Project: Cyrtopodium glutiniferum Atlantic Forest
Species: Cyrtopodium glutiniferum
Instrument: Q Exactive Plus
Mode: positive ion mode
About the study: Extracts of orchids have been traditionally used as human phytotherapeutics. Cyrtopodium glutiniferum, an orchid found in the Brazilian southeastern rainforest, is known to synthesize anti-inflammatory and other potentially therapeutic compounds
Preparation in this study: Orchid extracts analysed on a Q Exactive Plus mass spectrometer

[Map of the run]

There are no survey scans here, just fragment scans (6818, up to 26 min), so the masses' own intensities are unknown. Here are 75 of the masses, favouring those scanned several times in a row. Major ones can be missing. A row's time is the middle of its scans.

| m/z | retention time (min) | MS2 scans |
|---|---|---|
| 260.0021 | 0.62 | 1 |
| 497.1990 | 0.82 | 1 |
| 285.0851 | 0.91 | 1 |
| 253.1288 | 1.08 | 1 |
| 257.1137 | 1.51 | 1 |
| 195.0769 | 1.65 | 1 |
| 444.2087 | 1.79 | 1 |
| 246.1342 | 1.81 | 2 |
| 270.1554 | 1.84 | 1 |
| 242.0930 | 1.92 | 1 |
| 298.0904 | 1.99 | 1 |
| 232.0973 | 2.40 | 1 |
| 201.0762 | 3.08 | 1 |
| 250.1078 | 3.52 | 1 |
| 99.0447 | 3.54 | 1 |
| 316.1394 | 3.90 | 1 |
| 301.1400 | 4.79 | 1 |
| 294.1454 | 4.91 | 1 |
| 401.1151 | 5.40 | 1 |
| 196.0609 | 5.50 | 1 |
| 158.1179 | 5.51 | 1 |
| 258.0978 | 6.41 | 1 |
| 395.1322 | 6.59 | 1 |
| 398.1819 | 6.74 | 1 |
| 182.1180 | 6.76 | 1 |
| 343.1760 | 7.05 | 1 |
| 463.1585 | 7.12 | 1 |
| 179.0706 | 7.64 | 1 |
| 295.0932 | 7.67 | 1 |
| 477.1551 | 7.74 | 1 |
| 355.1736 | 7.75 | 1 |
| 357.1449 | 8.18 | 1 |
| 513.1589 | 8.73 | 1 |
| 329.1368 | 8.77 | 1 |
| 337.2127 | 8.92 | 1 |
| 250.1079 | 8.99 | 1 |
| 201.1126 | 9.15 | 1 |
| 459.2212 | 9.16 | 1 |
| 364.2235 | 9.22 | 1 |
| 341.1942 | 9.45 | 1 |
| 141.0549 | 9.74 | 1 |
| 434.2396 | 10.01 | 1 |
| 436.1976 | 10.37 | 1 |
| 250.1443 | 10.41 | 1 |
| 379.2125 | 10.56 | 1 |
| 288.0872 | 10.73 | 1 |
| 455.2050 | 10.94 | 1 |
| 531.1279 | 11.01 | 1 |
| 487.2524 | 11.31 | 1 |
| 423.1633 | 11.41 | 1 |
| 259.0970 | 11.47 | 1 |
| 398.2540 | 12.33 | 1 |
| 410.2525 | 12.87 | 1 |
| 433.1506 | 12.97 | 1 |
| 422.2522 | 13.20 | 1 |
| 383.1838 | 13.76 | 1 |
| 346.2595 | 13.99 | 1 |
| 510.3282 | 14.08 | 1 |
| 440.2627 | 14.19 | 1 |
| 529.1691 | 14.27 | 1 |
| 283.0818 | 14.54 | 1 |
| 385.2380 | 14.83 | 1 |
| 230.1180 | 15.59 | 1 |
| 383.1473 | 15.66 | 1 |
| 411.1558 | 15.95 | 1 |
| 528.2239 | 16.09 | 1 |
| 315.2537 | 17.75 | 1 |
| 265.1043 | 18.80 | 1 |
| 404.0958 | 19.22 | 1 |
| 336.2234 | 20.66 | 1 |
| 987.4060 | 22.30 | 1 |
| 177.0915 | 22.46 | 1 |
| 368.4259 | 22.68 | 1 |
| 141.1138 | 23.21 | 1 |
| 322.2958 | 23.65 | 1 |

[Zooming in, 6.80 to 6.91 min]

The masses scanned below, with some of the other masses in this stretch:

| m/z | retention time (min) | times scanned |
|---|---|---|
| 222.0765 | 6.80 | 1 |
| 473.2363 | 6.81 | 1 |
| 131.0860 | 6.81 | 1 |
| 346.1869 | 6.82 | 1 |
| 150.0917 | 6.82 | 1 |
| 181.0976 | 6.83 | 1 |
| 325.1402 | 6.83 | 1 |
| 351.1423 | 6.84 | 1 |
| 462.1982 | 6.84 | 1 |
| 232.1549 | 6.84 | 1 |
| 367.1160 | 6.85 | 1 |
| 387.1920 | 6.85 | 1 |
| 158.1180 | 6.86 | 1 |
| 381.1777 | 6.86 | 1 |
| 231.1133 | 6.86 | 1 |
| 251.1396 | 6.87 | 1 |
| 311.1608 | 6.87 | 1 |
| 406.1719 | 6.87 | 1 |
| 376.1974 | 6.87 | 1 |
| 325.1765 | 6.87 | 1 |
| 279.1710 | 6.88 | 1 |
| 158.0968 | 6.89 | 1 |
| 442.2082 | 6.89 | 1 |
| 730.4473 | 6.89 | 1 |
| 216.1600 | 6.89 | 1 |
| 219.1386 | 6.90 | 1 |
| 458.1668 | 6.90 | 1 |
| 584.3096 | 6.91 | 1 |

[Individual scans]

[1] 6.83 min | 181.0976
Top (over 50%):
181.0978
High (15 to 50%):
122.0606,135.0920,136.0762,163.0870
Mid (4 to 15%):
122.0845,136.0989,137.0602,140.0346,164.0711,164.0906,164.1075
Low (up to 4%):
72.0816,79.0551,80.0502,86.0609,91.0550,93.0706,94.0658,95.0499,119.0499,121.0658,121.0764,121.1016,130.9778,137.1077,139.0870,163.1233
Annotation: Composition C9H13N2O2+; not identified further.
Peak formulas, by exact mass:
181.0978 C9H13N2O2+ (precursor)
164.0711 C9H10NO2+ (loss of NH3)
163.0870 C9H11N2O+ (loss of H2O)
139.0870 C7H11N2O+ (loss of C2H2O)
137.1077 C8H13N2+ (loss of CO2)
137.0602 C8H9O2+ (loss of CH4N2)
136.0762 C8H10NO+ (loss of CH3NO)
135.0920 C8H11N2+ (loss of CH2O2)
122.0845 C7H10N2+•
122.0606 C7H8NO+ (loss of C2H5NO)
121.0764 C7H9N2+ (loss of C2H4O2)
121.0658 C8H9O+ (loss of CH4N2O)
119.0499 C8H7O+ (loss of CH6N2O)
95.0499 C6H7O+ (loss of C3H6N2O)
94.0658 C6H8N+ (loss of C3H5NO2)
93.0706 C7H9+ (loss of C2H4N2O2)
91.0550 C7H7+ (loss of C2H6N2O2)
86.0609 C4H8NO+ (loss of C5H5NO)
80.0502 C5H6N+
79.0551 C6H7+
72.0816 C4H10N+

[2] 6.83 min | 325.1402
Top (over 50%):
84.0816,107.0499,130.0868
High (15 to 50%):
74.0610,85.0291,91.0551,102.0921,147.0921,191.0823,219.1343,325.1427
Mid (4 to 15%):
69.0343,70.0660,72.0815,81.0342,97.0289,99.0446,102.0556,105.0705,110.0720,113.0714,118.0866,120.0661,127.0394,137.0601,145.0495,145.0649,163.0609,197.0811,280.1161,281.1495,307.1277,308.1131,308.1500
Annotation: C15H21N2O6+; most likely C15H20N2O6 as [M+H]+. No structure assigned.
Peak formulas, by exact mass:
325.1427 C15H21N2O6+ (precursor)
197.0811 C10H13O4+
191.0823 C10H11N2O2+
163.0609 C6H11O5+
147.0921 C9H11N2+
145.0649 C10H9O+
145.0495 C6H9O4+
137.0601 C8H9O2+
130.0868 C6H12NO2+
127.0394 C6H7O3+
120.0661 C4H10NO3+
118.0866 C5H12NO2+
113.0714 C5H9N2O+
107.0499 C7H7O+
105.0705 C8H9+
102.0921 C5H12NO+
102.0556 C4H8NO2+
99.0446 C5H7O2+
97.0289 C5H5O2+
91.0551 C7H7+
85.0291 C4H5O2+
84.0816 C5H10N+
81.0342 C5H5O+
74.0610 C3H8NO+
72.0815 C4H10N+
70.0660 C4H8N+
69.0343 C4H5O+

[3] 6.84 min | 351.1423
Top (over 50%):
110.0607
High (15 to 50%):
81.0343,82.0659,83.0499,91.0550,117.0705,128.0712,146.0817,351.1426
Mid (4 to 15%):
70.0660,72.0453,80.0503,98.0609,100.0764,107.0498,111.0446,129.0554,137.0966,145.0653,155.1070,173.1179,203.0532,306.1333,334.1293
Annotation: C16H24NaO7+; most likely C16H24O7 as [M+Na]+. No structure assigned. Much of the strong signal is not assigned to this ion.

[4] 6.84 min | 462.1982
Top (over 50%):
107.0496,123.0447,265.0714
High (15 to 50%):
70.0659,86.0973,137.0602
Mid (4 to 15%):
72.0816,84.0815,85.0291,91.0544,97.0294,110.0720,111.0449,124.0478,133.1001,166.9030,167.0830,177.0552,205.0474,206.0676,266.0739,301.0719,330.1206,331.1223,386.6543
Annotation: Tentative composition C20H32NO11+. Another ion of the same compound would help confirm this.
Peak formulas, by exact mass:
330.1206 C14H20NO8+
206.0676 C7H12NO6+
177.0552 C10H9O3+
137.0602 C8H9O2+
123.0447 C7H7O2+
111.0449 C6H7O2+
107.0496 C7H7O+
97.0294 C5H5O2+
91.0544 C7H7+
86.0973 C5H12N+
85.0291 C4H5O2+
84.0815 C5H10N+
72.0816 C4H10N+
70.0659 C4H8N+

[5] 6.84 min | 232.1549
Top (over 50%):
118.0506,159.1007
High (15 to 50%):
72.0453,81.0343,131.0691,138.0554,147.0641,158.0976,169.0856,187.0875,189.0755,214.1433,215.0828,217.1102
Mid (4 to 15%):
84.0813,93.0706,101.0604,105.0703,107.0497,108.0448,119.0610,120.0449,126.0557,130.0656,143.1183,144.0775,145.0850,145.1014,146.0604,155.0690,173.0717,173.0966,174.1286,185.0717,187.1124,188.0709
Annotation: Composition C11H22NO4+; not identified further. This scan alone may not settle the call.

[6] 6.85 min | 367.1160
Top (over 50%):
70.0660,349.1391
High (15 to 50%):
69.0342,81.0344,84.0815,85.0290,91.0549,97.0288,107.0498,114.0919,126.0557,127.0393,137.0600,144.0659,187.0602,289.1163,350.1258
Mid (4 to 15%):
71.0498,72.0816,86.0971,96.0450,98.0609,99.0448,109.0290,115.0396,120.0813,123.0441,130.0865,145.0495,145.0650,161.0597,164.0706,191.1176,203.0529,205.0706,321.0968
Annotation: Comes out with scan 3, and together they fit one molecule, C16H24O7, as [M+Na]+ there and [M+K]+ here. From this scan alone: Fragments with one fitting formula: 144.0659 C6H10NO3+, 130.0865 C6H12NO2+, 127.0393 C6H7O3+, 126.0557 C6H8NO2+, 120.0813 C8H10N+, 115.0396 C5H7O3+, 114.0919 C6H12NO+, 109.0290 C6H5O2+, 107.0498 C7H7O+, 99.0448 C5H7O2+, 98.0609 C5H8NO+, 97.0288 C5H5O2+, 96.0450 C5H6NO+, 91.0549 C7H7+, 86.0971 C5H12N+, 85.0290 C4H5O2+, 84.0815 C5H10N+, 81.0344 C5H5O+, 72.0816 C4H10N+, 71.0498 C4H7O+, 69.0342 C4H5O+. Often a marker: 91.0549 (benzyl or tropylium), 84.0815 (lysine or pipecolate immonium); isomers are possible. Formula: undetermined. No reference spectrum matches.

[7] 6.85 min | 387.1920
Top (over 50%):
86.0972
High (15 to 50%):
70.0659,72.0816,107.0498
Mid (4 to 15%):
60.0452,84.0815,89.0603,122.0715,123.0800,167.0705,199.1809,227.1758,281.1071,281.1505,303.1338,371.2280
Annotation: Fragments with one fitting formula: 122.0715 C6H8N3+, 107.0498 C7H7O+, 89.0603 C4H9O2+, 86.0972 C5H12N+, 84.0815 C5H10N+, 72.0816 C4H10N+, 70.0659 C4H8N+, 60.0452 C2H6NO+. Often a marker: 86.0972 (leucine or isoleucine immonium), 70.0659 (proline immonium); isomers are possible. Formula: undetermined. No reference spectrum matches.

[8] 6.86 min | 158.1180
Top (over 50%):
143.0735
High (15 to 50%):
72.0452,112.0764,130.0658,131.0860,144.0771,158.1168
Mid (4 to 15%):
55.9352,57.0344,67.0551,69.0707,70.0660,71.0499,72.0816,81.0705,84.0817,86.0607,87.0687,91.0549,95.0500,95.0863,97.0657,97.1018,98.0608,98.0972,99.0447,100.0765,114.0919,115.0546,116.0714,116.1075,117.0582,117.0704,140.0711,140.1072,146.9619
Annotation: Tentative composition C8H16NO2+.

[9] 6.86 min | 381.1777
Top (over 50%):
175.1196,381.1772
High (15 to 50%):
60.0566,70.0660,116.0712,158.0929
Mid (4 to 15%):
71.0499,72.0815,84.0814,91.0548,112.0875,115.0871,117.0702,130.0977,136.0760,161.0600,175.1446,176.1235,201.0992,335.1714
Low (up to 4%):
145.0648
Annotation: C17H25N4O6+; most likely C17H24N4O6 as [M+H]+. No structure assigned.
Peak formulas, by exact mass:
381.1772 C17H25N4O6+ (precursor)
201.0992 C7H13N4O3+
175.1446 C8H19N2O2+
175.1196 C6H15N4O2+
161.0600 C10H9O2+
158.0929 C6H12N3O2+
145.0648 C10H9O+
136.0760 C8H10NO+
130.0977 C5H12N3O+
117.0702 C9H9+
116.0712 C5H10NO2+
115.0871 C5H11N2O+
112.0875 C5H10N3+
91.0548 C7H7+
84.0814 C5H10N+
72.0815 C4H10N+
71.0499 C4H7O+
70.0660 C4H8N+
Structure candidates for C17H24N4O6 [M+H]+, most likely first:
0.14 N=C(N)NCCCC(NC(=O)CC(O)(Cc1ccccc1)C(=O)O)C(=O)O (in silico)
0.86 other

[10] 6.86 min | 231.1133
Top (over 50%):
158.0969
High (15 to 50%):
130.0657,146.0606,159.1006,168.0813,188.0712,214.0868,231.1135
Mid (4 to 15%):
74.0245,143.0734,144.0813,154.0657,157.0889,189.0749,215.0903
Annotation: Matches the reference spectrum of Tetrahydroharman-3-carboxylic acid. Formula C13H14N2O2, ion [M+H]+, structure c12[nH]c3ccccc3c1CC(C(=O)O)NC2C.
Peak formulas, by exact mass:
231.1135 C13H15N2O2+ (precursor)
214.0868 C13H12NO2+ (loss of NH3)
188.0712 C11H10NO2+ (loss of C2H5N)
168.0813 C12H10N+ (loss of CH5NO2)
158.0969 C11H12N+ (loss of C2H3NO2)
154.0657 C11H8N+ (loss of C2H7NO2)
146.0606 C9H8NO+ (loss of C4H7NO)
144.0813 C10H10N+ (loss of C3H5NO2)
130.0657 C9H8N+ indolylmethyl (quinolinium)
74.0245 C2H4NO2+

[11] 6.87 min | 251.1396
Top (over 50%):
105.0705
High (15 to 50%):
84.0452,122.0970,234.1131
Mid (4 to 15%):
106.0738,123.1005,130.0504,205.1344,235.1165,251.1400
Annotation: C13H19N2O3+; most likely C13H18N2O3 as [M+H]+. No structure assigned.
Peak formulas, by exact mass:
251.1400 C13H19N2O3+ (precursor)
234.1131 C13H16NO3+ (loss of NH3)
205.1344 C12H17N2O+ (loss of CH2O2)
130.0504 C5H8NO3+
122.0970 C8H12N+
105.0705 C8H9+
84.0452 C4H6NO+
Structure candidates for C13H18N2O3 [M+H]+, most likely first:
0.23 2-amino-5-oxo-5-(2-phenylethylamino)pentanoic acid, NC(CCC(=O)NCCc1ccccc1)C(=O)O (in silico)
0.77 other

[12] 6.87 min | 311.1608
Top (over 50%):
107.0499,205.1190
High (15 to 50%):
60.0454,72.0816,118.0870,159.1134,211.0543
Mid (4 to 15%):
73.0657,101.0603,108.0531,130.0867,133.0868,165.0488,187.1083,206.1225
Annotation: C15H23N2O5+; most likely C15H22N2O5 as [M+H]+. No structure assigned.
Peak formulas, by exact mass:
205.1190 C8H17N2O4+
187.1083 C8H15N2O3+
159.1134 C7H15N2O2+
133.0868 C6H13O3+
130.0867 C6H12NO2+
118.0870 C5H12NO2+
107.0499 C7H7O+
101.0603 C5H9O2+
73.0657 C4H9O+
72.0816 C4H10N+
60.0454 C2H6NO+

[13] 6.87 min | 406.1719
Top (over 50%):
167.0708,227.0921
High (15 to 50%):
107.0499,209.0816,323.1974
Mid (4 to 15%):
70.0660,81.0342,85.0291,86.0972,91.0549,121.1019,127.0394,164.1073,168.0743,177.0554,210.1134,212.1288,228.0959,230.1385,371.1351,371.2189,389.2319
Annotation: C17H28NO10+; most likely C17H24O10 as [M+NH4]+. No structure assigned.
Peak formulas, by exact mass:
371.1351 C17H23O9+ (loss of H2O + NH3)
227.0921 C11H15O5+
212.1288 C11H18NO3+
210.1134 C11H16NO3+
209.0816 C11H13O4+
177.0554 C10H9O3+
167.0708 C9H11O3+
164.1073 C10H14NO+
127.0394 C6H7O3+
121.1019 C9H13+
107.0499 C7H7O+
91.0549 C7H7+
85.0291 C4H5O2+
81.0342 C5H5O+

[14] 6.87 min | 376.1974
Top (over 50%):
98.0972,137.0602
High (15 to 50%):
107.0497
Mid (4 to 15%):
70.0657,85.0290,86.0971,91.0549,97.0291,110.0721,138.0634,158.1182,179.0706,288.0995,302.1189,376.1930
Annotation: Tentative composition C17H30NO8+. Another ion of the same compound would help confirm this.
Peak formulas, by exact mass:
179.0706 C10H11O3+
158.1182 C8H16NO2+
137.0602 C8H9O2+
107.0497 C7H7O+
98.0972 C6H12N+
97.0291 C5H5O2+
91.0549 C7H7+
86.0971 C5H12N+
85.0290 C4H5O2+
70.0657 C4H8N+

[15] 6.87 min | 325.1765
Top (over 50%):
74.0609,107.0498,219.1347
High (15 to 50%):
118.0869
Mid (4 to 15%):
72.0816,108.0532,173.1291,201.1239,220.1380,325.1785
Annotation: C16H25N2O5+; most likely C16H24N2O5 as [M+H]+. No structure assigned.
Peak formulas, by exact mass:
325.1785 C16H25N2O5+ (precursor)
219.1347 C9H19N2O4+
201.1239 C9H17N2O3+
173.1291 C8H17N2O2+
118.0869 C5H12NO2+
107.0498 C7H7O+
74.0609 C3H8NO+
72.0816 C4H10N+

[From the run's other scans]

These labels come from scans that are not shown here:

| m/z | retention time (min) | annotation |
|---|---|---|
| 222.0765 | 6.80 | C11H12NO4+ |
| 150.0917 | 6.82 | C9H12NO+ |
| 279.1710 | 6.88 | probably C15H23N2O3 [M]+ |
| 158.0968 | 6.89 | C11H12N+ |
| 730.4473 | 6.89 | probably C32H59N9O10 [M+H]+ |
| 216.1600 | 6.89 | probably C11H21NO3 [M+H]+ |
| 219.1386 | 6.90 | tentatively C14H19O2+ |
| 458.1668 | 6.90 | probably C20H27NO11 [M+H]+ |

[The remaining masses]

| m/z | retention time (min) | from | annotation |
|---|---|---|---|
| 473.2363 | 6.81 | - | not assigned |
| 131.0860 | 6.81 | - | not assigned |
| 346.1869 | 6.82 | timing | probably [M+NH4]+ of the molecule that gives 351.1423 (C16H24O7) |
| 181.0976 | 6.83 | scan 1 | C9H13N2O2+ |
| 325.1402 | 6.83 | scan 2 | probably C15H20N2O6 [M+H]+ |
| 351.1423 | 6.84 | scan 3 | probably C16H24O7 [M+Na]+ (the spectrum may be mixed) |
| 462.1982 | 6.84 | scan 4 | tentatively C20H32NO11+ |
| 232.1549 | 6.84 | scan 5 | probably C11H22NO4+ |
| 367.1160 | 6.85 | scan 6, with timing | probably [M+K]+ of the molecule that gives 351.1423 (C16H24O7) |
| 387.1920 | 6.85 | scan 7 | not assigned |
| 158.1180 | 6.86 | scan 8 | tentatively C8H16NO2+ |
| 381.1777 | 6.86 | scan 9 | probably C17H24N4O6 [M+H]+ |
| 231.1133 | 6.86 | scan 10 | putatively Tetrahydroharman-3-carboxylic acid, C13H14N2O2 [M+H]+ |
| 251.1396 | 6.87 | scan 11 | probably C13H18N2O3 [M+H]+ |
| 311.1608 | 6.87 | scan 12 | probably C15H22N2O5 [M+H]+ |
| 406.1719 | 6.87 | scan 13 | probably C17H24O10 [M+NH4]+ |
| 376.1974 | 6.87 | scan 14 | tentatively C17H30NO8+ |
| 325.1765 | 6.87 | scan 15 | probably C16H24N2O5 [M+H]+ |
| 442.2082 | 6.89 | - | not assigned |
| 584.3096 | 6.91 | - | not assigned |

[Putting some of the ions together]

- At 6.84 min, 3 masses probably come from one molecule, C16H24O7: 351.1423 [M+Na]+, 346.1869 [M+NH4]+ and 367.1160 [M+K]+.